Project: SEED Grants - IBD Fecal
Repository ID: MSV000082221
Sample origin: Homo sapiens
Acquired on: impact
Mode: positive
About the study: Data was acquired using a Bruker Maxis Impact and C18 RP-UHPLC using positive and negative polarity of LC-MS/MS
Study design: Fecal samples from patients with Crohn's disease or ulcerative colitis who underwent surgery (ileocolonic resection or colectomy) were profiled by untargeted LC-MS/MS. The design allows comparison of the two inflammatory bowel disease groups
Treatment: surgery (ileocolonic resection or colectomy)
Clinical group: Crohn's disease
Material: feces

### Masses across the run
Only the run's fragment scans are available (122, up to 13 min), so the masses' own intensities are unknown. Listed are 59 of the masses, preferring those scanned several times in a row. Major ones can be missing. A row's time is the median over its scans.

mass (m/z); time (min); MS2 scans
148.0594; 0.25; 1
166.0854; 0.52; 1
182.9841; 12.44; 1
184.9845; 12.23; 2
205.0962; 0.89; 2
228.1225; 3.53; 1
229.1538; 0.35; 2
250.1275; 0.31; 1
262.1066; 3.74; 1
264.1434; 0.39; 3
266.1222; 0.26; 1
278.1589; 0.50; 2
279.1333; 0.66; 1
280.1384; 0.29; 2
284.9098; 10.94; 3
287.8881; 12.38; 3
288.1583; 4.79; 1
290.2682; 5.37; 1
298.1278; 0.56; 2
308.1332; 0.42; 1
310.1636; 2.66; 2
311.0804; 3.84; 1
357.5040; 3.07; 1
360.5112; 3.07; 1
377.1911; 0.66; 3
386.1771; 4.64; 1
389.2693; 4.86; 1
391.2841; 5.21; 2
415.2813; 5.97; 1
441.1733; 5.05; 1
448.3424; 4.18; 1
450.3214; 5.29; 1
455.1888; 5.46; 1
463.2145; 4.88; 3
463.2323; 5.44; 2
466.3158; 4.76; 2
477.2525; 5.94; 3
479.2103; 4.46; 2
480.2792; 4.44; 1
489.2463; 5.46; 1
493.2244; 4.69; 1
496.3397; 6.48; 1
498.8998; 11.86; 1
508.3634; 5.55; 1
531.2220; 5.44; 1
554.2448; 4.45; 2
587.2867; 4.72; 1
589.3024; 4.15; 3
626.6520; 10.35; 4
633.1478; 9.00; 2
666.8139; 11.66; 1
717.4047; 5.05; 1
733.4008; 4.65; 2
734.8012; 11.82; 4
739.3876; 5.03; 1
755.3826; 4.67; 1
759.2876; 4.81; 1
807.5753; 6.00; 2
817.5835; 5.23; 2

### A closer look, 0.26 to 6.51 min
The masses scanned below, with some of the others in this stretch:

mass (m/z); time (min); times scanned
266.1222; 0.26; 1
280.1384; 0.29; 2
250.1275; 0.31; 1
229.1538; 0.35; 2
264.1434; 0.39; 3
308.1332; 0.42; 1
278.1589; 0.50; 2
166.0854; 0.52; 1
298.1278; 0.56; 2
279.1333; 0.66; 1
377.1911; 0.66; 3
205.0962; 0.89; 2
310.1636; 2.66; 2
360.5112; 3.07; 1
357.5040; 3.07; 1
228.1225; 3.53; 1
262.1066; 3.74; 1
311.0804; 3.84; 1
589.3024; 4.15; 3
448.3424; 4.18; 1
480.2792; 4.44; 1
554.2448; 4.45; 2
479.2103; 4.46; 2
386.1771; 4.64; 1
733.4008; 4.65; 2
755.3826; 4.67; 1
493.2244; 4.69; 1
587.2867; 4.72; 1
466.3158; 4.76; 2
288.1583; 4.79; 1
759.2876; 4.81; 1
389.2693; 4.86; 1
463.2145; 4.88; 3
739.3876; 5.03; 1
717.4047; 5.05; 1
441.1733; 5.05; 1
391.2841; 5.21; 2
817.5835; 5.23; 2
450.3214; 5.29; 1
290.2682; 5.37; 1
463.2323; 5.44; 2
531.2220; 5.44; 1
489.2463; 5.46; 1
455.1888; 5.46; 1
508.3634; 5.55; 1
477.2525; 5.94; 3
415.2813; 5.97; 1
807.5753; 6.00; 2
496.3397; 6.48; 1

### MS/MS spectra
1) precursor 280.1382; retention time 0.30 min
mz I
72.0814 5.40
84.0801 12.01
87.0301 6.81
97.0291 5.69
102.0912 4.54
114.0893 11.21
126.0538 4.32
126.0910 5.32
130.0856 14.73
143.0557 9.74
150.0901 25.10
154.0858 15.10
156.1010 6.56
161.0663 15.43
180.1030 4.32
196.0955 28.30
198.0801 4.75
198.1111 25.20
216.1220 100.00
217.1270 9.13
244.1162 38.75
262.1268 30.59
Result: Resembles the [M+H]+ spectrum of a known compound (CC(C)(C)C(N)C(=O)OCC(=O)C(O)C(O)C(O)CO, m/z 294.1547); the precursor differs by -CH2. Likely C11H21NO7, observed as [M+H]+. The scaffold is a hypothesis.
Peaks: m/z 262.1268 C11H20NO6+; m/z 244.1162 C11H18NO5+; m/z 216.1220 C10H18NO4+; m/z 198.1111 C10H16NO3+; m/z 196.0955 C10H14NO3+; m/z 156.1010 C8H14NO2+; m/z 154.0858 C8H12NO2+; m/z 150.0901 C9H12NO+; m/z 130.0856 C6H12NO2+; m/z 102.0912 C5H12NO+; m/z 84.0801 C5H10N+; m/z 72.0814 C4H10N+

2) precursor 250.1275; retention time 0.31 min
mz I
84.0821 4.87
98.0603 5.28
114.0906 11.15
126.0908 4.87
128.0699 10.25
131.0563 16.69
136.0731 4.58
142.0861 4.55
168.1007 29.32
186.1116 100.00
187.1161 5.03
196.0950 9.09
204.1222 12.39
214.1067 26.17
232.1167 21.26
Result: Likely formula C10H19NO6 ([M+H]+, ion C10H20NO6+). Confidence 0.94. Class: Carboxylic acids and derivatives.
Peaks: m/z 232.1167 C10H18NO5+; m/z 214.1067 C10H16NO4+; m/z 204.1222 C9H18NO4+; m/z 196.0950 C10H14NO3+; m/z 186.1116 C9H16NO3+; m/z 168.1007 C9H14NO2+; m/z 142.0861 C7H12NO2+; m/z 128.0699 C6H10NO2+; m/z 126.0908 C7H12NO+; m/z 114.0906 C6H12NO+; m/z 98.0603 C5H8NO+
Ranked candidates for C10H19NO6 [M+H]+: CC(C)C(NCC(=O)C(O)C(O)CO)C(=O)O, p=0.10; CC(C)C(NCC1(O)OCC(O)C1O)C(=O)O (in silico), p=0.06; CC(C)C(NC(C=O)C(O)C(O)CO)C(=O)O (in silico), p=0.03; something else, p=0.81

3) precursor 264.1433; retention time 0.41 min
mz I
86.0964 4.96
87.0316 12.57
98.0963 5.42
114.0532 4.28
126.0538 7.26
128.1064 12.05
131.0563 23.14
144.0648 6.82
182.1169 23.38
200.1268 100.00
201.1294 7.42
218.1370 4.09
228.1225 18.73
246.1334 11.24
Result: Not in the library, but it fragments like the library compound (CC(C)(C)C(N)C(=O)OCC(=O)C(O)C(O)C(O)CO) offset by -30.0106 = -CH2O. That gives C11H21NO6 ([M+H]+). The scaffold is a hypothesis.
Peaks: m/z 246.1334 C11H20NO5+; m/z 228.1225 C11H18NO4+; m/z 218.1370 C10H20NO4+; m/z 200.1268 C10H18NO3+; m/z 182.1169 C10H16NO2+; m/z 128.1064 C7H14NO+; m/z 126.0538 C6H8NO2+; m/z 98.0963 C6H12N+; m/z 86.0964 C5H12N+

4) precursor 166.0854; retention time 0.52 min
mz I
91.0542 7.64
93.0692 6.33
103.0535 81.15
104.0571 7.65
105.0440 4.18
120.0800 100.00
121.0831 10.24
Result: Neutral formula C9H11NO2 ([M+H]+); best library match Phenylalanine, SMILES c1cccc(CC(N)C(=O)O)c1. No standard was run, so an isomer is possible. Compound class: Carboxylic acids and derivatives.
Peaks: m/z 120.0800 C8H10N+ phenylalanine immonium; m/z 103.0535 C8H7+; m/z 93.0692 C7H9+ (*Cc1ccccc1); m/z 91.0542 C7H7+ benzyl/tropylium

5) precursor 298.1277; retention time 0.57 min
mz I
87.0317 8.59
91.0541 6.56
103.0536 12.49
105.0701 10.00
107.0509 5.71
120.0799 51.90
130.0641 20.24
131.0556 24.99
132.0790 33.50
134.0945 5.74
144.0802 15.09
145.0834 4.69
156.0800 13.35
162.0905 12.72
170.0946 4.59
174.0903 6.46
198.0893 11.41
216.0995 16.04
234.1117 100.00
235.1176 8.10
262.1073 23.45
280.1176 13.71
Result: Likely formula C14H19NO6 ([M+H]+, ion C14H20NO6+). Confidence 0.99. Class: Carboxylic acids and derivatives.
Peaks: m/z 280.1176 C14H18NO5+; m/z 262.1073 C14H16NO4+; m/z 234.1117 C13H16NO3+; m/z 216.0995 C13H14NO2+; m/z 198.0893 C13H12NO+; m/z 174.0903 C11H12NO+; m/z 170.0946 C12H12N+; m/z 162.0905 C10H12NO+; m/z 156.0800 C11H10N+; m/z 144.0802 C10H10N+; m/z 132.0790 C9H10N+; m/z 130.0641 C9H8N+; m/z 120.0799 C8H10N+; m/z 105.0701 C8H9+; m/z 103.0536 C8H7+; m/z 91.0541 C7H7+
Ranked candidates for C14H19NO6 [M+H]+: O=C(O)C(Cc1ccccc1)NCC1(O)OCC(O)C1O, p=0.28; O=CC(NC(Cc1ccccc1)C(=O)O)C(O)C(O)CO (in silico), p=0.05; O=C(O)C(Cc1ccccc1)N=CC(O)C(O)C(O)CO (in silico), p=0.03; something else, p=0.64

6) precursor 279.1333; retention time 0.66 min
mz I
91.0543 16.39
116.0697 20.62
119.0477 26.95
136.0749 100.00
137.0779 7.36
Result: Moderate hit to tyrosyl-proline, C1CCC(C(=O)O)N1C(=O)C(N)Cc1ccc(O)cc1; C14H18N2O4 as [M+H]+. The formula is firmer than the structure. Class: Organic acids and derivatives > Carboxylic acids and derivatives.
Peaks: m/z 136.0749 C8H10NO+; m/z 119.0477 C8H7O+; m/z 116.0697 C5H10NO2+; m/z 91.0543 C7H7+

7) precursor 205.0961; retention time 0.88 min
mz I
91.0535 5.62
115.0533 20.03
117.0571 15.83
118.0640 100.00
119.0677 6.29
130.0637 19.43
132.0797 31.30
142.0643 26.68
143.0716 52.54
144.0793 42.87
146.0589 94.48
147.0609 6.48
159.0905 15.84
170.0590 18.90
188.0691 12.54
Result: [M+H]+ of Tryptophan (C11H12N2O2); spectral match. c1cccc2c(CC(N)C(=O)O)c[nH]c12. (Organoheterocyclic compounds / Indoles and derivatives).
Peaks: m/z 188.0691 C11H10NO2+; m/z 170.0590 C11H8NO+; m/z 159.0905 C10H11N2+ tryptophan immonium; m/z 146.0589 C9H8NO+; m/z 144.0793 C10H10N+; m/z 143.0716 C10H9N+•; m/z 142.0643 C10H8N+; m/z 132.0797 C9H10N+ (*Cc1c[nH]c2ccccc12); m/z 130.0637 C9H8N+ indolylmethyl (quinolinium); m/z 118.0640 C8H8N+ (*c1c[nH]c2ccccc12); m/z 117.0571 C8H7N+•; m/z 115.0533 C9H7+; m/z 91.0535 C7H7+

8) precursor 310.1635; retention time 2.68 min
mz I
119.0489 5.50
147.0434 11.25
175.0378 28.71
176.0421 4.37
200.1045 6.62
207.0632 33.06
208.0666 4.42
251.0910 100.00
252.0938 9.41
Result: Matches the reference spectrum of Sinapine. Formula C16H24NO5, ion [M]+, structure COc1cc(C=CC(=O)OCC[N+](C)(C)C)cc(OC)c1O. Isomers are not excluded. (Phenylpropanoids and polyketides > Cinnamic acids and derivatives).
Peaks: m/z 251.0910 C13H15O5+ (*CCOC(=O)C=Cc1cc(OC)c(O)c(OC)c1); m/z 207.0632 C11H11O4+ (*C(=O)C=Cc1cc(OC)c(O)c(OC)c1); m/z 147.0434 C9H7O2+ coumaroyl acylium; m/z 119.0489 C8H7O+

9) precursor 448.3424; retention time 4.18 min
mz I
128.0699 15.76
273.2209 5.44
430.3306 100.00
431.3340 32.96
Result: Composition C27H46NO4+; not identified further. Confidence 1.00. Class: Steroids and steroid derivatives.
Peaks: m/z 430.3306 C27H44NO3+; m/z 273.2209 C19H29O+; m/z 128.0699 C6H10NO2+

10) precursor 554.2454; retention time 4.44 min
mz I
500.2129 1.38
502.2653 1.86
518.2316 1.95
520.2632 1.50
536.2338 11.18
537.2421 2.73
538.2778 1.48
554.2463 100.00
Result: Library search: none. Ranked ion formulas (unconfirmed): C34H37NO4P+, score 0.24. Losses from the precursor: H2O to 536.2338, 3 H2O to 500.2129.

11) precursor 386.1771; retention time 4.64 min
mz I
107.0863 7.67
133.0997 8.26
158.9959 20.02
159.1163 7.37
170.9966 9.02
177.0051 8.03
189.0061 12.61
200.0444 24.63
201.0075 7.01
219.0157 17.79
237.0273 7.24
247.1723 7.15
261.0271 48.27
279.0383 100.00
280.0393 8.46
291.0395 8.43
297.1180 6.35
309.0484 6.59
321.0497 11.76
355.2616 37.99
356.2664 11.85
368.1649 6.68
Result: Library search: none. No formula scored well. Fragments with one fitting formula: 159.1163 C12H15+.

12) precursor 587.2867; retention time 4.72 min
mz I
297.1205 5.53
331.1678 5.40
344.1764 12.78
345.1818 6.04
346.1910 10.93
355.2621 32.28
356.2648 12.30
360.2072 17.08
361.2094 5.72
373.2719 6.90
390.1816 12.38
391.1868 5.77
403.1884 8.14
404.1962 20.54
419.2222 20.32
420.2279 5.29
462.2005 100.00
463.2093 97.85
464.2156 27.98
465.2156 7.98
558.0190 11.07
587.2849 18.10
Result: Likely formula C33H38N4O6 ([M+H]+, ion C33H39N4O6+). Confidence 0.96. Class: Tetrapyrroles and derivatives.
Peaks: m/z 587.2849 C33H39N4O6+ precursor; m/z 463.2093 C28H31O6+; m/z 403.1884 C26H27O4+; m/z 344.1764 C24H24O2+•; m/z 331.1678 C23H23O2+; m/z 297.1205 C17H17N2O3+

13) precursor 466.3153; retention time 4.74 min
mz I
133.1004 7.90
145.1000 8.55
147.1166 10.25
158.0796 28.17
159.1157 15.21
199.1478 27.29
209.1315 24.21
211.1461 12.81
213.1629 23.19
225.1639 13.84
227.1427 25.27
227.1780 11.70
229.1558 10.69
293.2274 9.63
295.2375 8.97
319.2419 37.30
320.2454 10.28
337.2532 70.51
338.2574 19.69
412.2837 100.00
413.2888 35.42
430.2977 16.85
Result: Likely glycocholic acid, CC(CCC(=O)NCC(=O)O)C1CCC2C3C(O)CC4CC(O)CCC4(C)C3CC(O)C12C (C26H43NO6, [M+H]+). Confidence 0.88. Class: Steroids and steroid derivatives.
Peaks: m/z 412.2837 C26H38NO3+; m/z 319.2419 C24H31+; m/z 229.1558 C16H21O+; m/z 227.1780 C17H23+; m/z 227.1427 C16H19O+; m/z 225.1639 C17H21+; m/z 213.1629 C16H21+; m/z 211.1461 C16H19+; m/z 209.1315 C16H17+; m/z 199.1478 C15H19+; m/z 159.1157 C12H15+; m/z 158.0796 C7H12NO3+ (*C(C)CCC(=O)NCC(=O)O); m/z 147.1166 C11H15+; m/z 145.1000 C11H13+; m/z 133.1004 C10H13+
Ranked candidates for C26H43NO6 [M+H]+: glycocholic acid, CC(CCC(=O)NCC(=O)O)C1CCC2C3C(O)CC4CC(O)CCC4(C)C3CC(O)C12C, p=0.88; something else, p=0.12

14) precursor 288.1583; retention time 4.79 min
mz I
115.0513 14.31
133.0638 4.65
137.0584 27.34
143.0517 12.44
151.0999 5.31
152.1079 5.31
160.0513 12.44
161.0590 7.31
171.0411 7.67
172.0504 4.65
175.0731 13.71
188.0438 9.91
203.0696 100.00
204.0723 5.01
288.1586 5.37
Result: Composition C17H22NO3+; not identified further. Confidence 1.00. Class: Phenols.
Peaks: m/z 288.1586 C17H22NO3+ precursor; m/z 203.0696 C12H11O3+; m/z 161.0590 C10H9O2+; m/z 160.0513 C10H8O2+•; m/z 137.0584 C8H9O2+; m/z 133.0638 C9H9O+

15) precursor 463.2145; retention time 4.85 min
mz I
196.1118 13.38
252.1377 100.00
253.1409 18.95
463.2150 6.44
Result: desmethyl loperamide, CNC(=O)C(CCN1CCC(O)(c2ccc(Cl)cc2)CC1)(c1ccccc1)c1ccccc1; C28H31ClN2O2, [M+H]+. No standard was run. Confidence 0.99. Class: Benzene and substituted derivatives.
Peaks: m/z 463.2150 C28H32ClN2O2+ precursor; m/z 252.1377 C17H18NO+ (*CCC(C(=O)NC)(c1ccccc1)c1ccccc1); m/z 196.1118 C14H14N+
Ranked candidates for C28H31ClN2O2 [M+H]+: desmethyl loperamide, CNC(=O)C(CCN1CCC(O)(c2ccc(Cl)cc2)CC1)(c1ccccc1)c1ccccc1, p=0.99; something else, p=0.01

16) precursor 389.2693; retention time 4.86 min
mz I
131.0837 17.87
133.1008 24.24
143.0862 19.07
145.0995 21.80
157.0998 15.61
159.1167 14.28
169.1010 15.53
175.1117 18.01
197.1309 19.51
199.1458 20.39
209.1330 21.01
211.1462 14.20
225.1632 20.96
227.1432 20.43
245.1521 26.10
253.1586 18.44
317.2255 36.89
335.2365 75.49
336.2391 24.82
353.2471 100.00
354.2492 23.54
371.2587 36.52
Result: Composition C24H37O4+; not identified further. Confidence 1.00. Class: Steroids and steroid derivatives.
Peaks: m/z 371.2587 C24H35O3+; m/z 353.2471 C24H33O2+; m/z 335.2365 C24H31O+; m/z 317.2255 C24H29+; m/z 245.1521 C16H21O2+; m/z 227.1432 C16H19O+; m/z 225.1632 C17H21+; m/z 211.1462 C16H19+; m/z 199.1458 C15H19+; m/z 197.1309 C15H17+; m/z 175.1117 C12H15O+; m/z 169.1010 C13H13+; m/z 159.1167 C12H15+; m/z 157.0998 C12H13+; m/z 145.0995 C11H13+; m/z 133.1008 C10H13+; m/z 131.0837 C10H11+

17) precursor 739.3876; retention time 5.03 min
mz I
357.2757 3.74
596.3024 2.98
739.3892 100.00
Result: Likely formula C36H60O14 ([M+Na]+, ion C36H60NaO14+). Confidence 0.77. Class: Steroids and steroid derivatives. This ion alone may not settle the call.

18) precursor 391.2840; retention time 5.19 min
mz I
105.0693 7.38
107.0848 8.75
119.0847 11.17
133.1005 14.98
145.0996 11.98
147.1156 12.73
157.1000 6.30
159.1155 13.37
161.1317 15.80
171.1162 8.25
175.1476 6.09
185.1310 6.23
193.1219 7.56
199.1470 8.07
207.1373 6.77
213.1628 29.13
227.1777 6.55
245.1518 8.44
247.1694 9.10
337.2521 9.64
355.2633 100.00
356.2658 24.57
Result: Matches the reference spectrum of cholic acid. Formula C24H40O5, ion [M+H-H2O]+, structure CC(CCC(=O)O)C1CCC2C3C(O)CC4CC(O)CCC4(C)C3CC(O)C12C. The spectrum does not separate it from CC(CCC(=O)O)C1CCC2(O)C3C(O)CC4CC(O)CCC4(C)C3CCC12C. Compound class: Lipids and lipid-like molecules > Steroids and steroid derivatives.
Peaks: m/z 355.2633 C24H35O2+; m/z 337.2521 C24H33O+; m/z 247.1694 C16H23O2+; m/z 245.1518 C16H21O2+; m/z 227.1777 C17H23+; m/z 213.1628 C16H21+; m/z 207.1373 C13H19O2+; m/z 199.1470 C15H19+; m/z 193.1219 C12H17O2+; m/z 185.1310 C14H17+; m/z 175.1476 C13H19+; m/z 171.1162 C13H15+; m/z 161.1317 C12H17+; m/z 159.1155 C12H15+; m/z 157.1000 C12H13+; m/z 147.1156 C11H15+; m/z 145.0996 C11H13+; m/z 133.1005 C10H13+; m/z 119.0847 C9H11+; m/z 107.0848 C8H11+; m/z 105.0693 C8H9+

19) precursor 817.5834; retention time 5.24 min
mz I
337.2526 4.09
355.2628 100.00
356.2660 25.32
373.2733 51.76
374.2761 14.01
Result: Appears at about the same time as scan 18, and the two masses fit one molecule, C24H40O5, as [M+H-H2O]+ there and [2M+H]+ here. That would make the ion C48H81O10+.
Peaks: m/z 373.2733 C24H37O3+; m/z 355.2628 C24H35O2+; m/z 337.2526 C24H33O+

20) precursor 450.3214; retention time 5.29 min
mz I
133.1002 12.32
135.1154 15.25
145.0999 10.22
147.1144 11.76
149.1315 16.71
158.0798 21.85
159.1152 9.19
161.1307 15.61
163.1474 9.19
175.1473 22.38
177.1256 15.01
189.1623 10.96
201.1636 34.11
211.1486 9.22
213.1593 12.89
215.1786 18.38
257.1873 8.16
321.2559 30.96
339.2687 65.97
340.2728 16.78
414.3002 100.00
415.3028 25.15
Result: Likely Glycoursodeoxycholic acid, CC(CCC(=O)NCC(=O)O)C1CCC2C3C(O)CC4CC(O)CCC4(C)C3CCC12C (C26H43NO5, [M+H]+). Confidence 0.83. Class: Steroids and steroid derivatives.
Peaks: m/z 414.3002 C26H40NO3+; m/z 339.2687 C24H35O+; m/z 321.2559 C24H33+; m/z 257.1873 C18H25O+; m/z 215.1786 C16H23+; m/z 201.1636 C15H21+; m/z 189.1623 C14H21+; m/z 177.1256 C12H17O+; m/z 175.1473 C13H19+; m/z 163.1474 C12H19+; m/z 161.1307 C12H17+; m/z 159.1152 C12H15+; m/z 158.0798 C7H12NO3+ (*C(C)CCC(=O)NCC(=O)O); m/z 149.1315 C11H17+; m/z 145.0999 C11H13+; m/z 135.1154 C10H15+; m/z 133.1002 C10H13+
Ranked candidates for C26H43NO5 [M+H]+: Glycoursodeoxycholic acid, CC(CCC(=O)NCC(=O)O)C1CCC2C3C(O)CC4CC(O)CCC4(C)C3CCC12C, p=0.83; glycodeoxycholic acid, CC(CCC(=O)NCC(=O)O)C1CCC2C3CCC4CC(O)CCC4(C)C3CC(O)C12C, p=0.03; something else, p=0.14

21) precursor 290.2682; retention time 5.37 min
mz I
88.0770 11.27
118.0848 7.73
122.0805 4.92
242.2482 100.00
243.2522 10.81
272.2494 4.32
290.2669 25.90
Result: Likely formula C16H35NO3 ([M+H]+, ion C16H36NO3+). Confidence 0.81. Class: Organonitrogen compounds.
Peaks: m/z 290.2669 C16H36NO3+ precursor; m/z 242.2482 C15H32NO+; m/z 122.0805 C4H12NO3+; m/z 118.0848 C5H12NO2+
Ranked candidates for C16H35NO3 [M+H]+: N,N-bis(2-hydroxyethyl)dodecan-1-amine oxide, CCCCCCCCCCCC[N+]([O-])(CCO)CCO, p=0.46; something else, p=0.54

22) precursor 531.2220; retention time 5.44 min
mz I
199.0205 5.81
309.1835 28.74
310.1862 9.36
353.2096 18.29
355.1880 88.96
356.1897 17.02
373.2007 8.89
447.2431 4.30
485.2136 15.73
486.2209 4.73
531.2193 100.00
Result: Likely formula C26H36O10 ([M+Na]+, ion C26H36NaO10+). Confidence 0.89.
Peaks: m/z 531.2193 C26H36NaO10+ precursor; m/z 485.2136 C25H34NaO8+; m/z 373.2007 C22H29O5+; m/z 353.2096 C23H29O3+; m/z 309.1835 C21H25O2+; m/z 199.0205 C6H8NaO6+

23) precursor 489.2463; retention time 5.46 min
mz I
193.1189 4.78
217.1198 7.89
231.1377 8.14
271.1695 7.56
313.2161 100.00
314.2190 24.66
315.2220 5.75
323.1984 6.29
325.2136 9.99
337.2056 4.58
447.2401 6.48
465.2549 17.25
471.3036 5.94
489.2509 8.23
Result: Tentative composition C27H37O8+. Confidence 0.77.
Peaks: m/z 489.2509 C27H37O8+ precursor; m/z 325.2136 C22H29O2+; m/z 323.1984 C22H27O2+; m/z 313.2161 C21H29O2+; m/z 271.1695 C18H23O2+; m/z 231.1377 C15H19O2+; m/z 217.1198 C14H17O2+

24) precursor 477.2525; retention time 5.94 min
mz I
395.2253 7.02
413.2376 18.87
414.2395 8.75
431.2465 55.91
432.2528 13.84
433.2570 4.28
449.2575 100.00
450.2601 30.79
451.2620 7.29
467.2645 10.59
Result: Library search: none. No formula scored well. Losses from the precursor: CO to 449.2575, CH2O2 to 431.2465.

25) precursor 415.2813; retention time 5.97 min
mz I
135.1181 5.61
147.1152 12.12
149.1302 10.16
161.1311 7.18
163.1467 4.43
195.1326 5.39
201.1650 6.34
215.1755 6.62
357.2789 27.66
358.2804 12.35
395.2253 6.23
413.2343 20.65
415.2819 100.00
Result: Likely formula C24H40O4 ([M+Na]+, ion C24H40NaO4+). Confidence 0.97. Class: Steroids and steroid derivatives.
Peaks: m/z 415.2819 C24H40NaO4+ precursor; m/z 357.2789 C24H37O2+; m/z 163.1467 C12H19+; m/z 161.1311 C12H17+; m/z 147.1152 C11H15+
Ranked candidates for C24H40O4 [M+Na]+: Deoxycholic acid, CC(CCC(=O)O)C1CCC2C3CCC4CC(O)CCC4(C)C3CC(O)C12C, p=0.23; 11beta,12beta-Dihydroxy-5beta-cholan-24-oic Acid, CC(CCC(=O)O)C1CCC2C3CCC4CCCCC4(C)C3C(O)C(O)C12C, p=0.11; 1beta,3alpha-Dihydroxy-5beta-cholan-24-oic Acid, CC(CCC(=O)O)C1CCC2C3CCC4CC(O)CC(O)C4(C)C3CCC12C, p=0.10; CC(CCC(=O)O)C1CCC2C3CCC4CC(O)CCC4(C)C3C(O)CC12C, p=0.08; Isodeoxycholic acid, CC(CCC(=O)O)C1CCC2C3C(O)CC4CCCCC4(C)C3CC(O)C12C, p=0.06; something else, p=0.42

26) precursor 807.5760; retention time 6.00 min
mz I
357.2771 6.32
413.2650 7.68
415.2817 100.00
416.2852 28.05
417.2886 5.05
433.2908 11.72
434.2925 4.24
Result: Comes out with scan 25, and the two masses fit one molecule, C24H40O4, as [M+Na]+ there and [2M+Na]+ here. The ion is then C48H80NaO8+.
Peaks: m/z 357.2771 C24H37O2+

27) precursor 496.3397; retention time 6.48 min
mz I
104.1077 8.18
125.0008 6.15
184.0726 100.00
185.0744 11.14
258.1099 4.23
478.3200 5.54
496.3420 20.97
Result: [M+H]+ of LPC 16:0, C24H50NO7P (rule-based lipid annotation).
Peaks: m/z 496.3420 C24H51NO7P+ precursor; m/z 184.0726 C5H15NO4P+

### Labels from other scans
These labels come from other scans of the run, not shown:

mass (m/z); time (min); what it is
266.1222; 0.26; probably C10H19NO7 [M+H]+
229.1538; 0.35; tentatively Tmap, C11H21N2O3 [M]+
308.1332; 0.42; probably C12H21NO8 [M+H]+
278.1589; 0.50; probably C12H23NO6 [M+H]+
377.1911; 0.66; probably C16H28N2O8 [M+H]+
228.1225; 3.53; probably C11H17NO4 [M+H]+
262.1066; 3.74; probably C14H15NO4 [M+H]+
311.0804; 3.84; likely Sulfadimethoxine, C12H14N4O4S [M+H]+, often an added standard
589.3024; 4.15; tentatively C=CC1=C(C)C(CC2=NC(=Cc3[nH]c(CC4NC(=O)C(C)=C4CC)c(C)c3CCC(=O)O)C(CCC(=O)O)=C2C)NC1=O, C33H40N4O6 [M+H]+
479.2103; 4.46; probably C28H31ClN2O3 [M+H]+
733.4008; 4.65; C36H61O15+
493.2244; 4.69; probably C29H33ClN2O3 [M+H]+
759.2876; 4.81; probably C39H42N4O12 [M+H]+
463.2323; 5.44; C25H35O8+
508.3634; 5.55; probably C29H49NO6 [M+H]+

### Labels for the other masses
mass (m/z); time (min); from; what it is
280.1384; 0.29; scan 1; probably C11H21NO7 [M+H]+
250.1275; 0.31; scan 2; probably C10H19NO6 [M+H]+
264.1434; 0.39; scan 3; probably C11H21NO6 [M+H]+
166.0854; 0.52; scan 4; putatively Phenylalanine, C9H11NO2 [M+H]+
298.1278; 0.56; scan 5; probably C14H19NO6 [M+H]+
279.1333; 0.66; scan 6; tentatively tyrosyl-proline or an isomer, C14H18N2O4 [M+H]+
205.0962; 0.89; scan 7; putatively Tryptophan, C11H12N2O2 [M+H]+
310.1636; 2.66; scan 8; putatively Sinapine, C16H24NO5 [M]+
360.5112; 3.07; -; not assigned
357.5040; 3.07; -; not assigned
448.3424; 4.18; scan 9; C27H46NO4+
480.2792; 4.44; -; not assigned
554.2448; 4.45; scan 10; not assigned
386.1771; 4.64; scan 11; not assigned
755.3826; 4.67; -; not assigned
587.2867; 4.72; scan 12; probably C33H38N4O6 [M+H]+
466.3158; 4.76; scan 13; likely glycocholic acid, C26H43NO6 [M+H]+
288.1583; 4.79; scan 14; C17H22NO3+
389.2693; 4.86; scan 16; C24H37O4+
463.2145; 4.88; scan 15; desmethyl loperamide, C28H31ClN2O2 [M+H]+
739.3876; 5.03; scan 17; probably C36H60O14 [M+Na]+
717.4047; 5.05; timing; probably [M+H]+ of the molecule that gives 739.3876 (C36H60O14)
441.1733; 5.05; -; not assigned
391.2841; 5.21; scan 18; putatively cholic acid or an isomer, C24H40O5 [M+H-H2O]+
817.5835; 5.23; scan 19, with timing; probably [2M+H]+ of the molecule that gives 391.2841 (putatively cholic acid or an isomer)
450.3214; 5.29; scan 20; likely Glycoursodeoxycholic acid, C26H43NO5 [M+H]+
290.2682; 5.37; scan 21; probably C16H35NO3 [M+H]+
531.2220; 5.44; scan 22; probably C26H36O10 [M+Na]+
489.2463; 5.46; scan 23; tentatively C27H37O8+
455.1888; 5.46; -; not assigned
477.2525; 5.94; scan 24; not assigned
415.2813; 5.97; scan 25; probably C24H40O4 [M+Na]+
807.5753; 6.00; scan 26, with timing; probably [2M+Na]+ of the molecule that gives 415.2813 (C24H40O4)
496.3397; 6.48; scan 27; LPC 16:0, C24H50NO7P [M+H]+

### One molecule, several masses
- At 5.03 min, 2 masses probably come from one molecule, C36H60O14: 739.3876 [M+Na]+ and 717.4047 [M+H]+.
- At 5.21 min, 2 masses probably come from one molecule, putatively cholic acid or an isomer (C24H40O5): 391.2841 [M+H-H2O]+ and 817.5835 [2M+H]+.
- At 5.97 min, 2 masses probably come from one molecule, C24H40O4: 415.2813 [M+Na]+ and 807.5753 [2M+Na]+.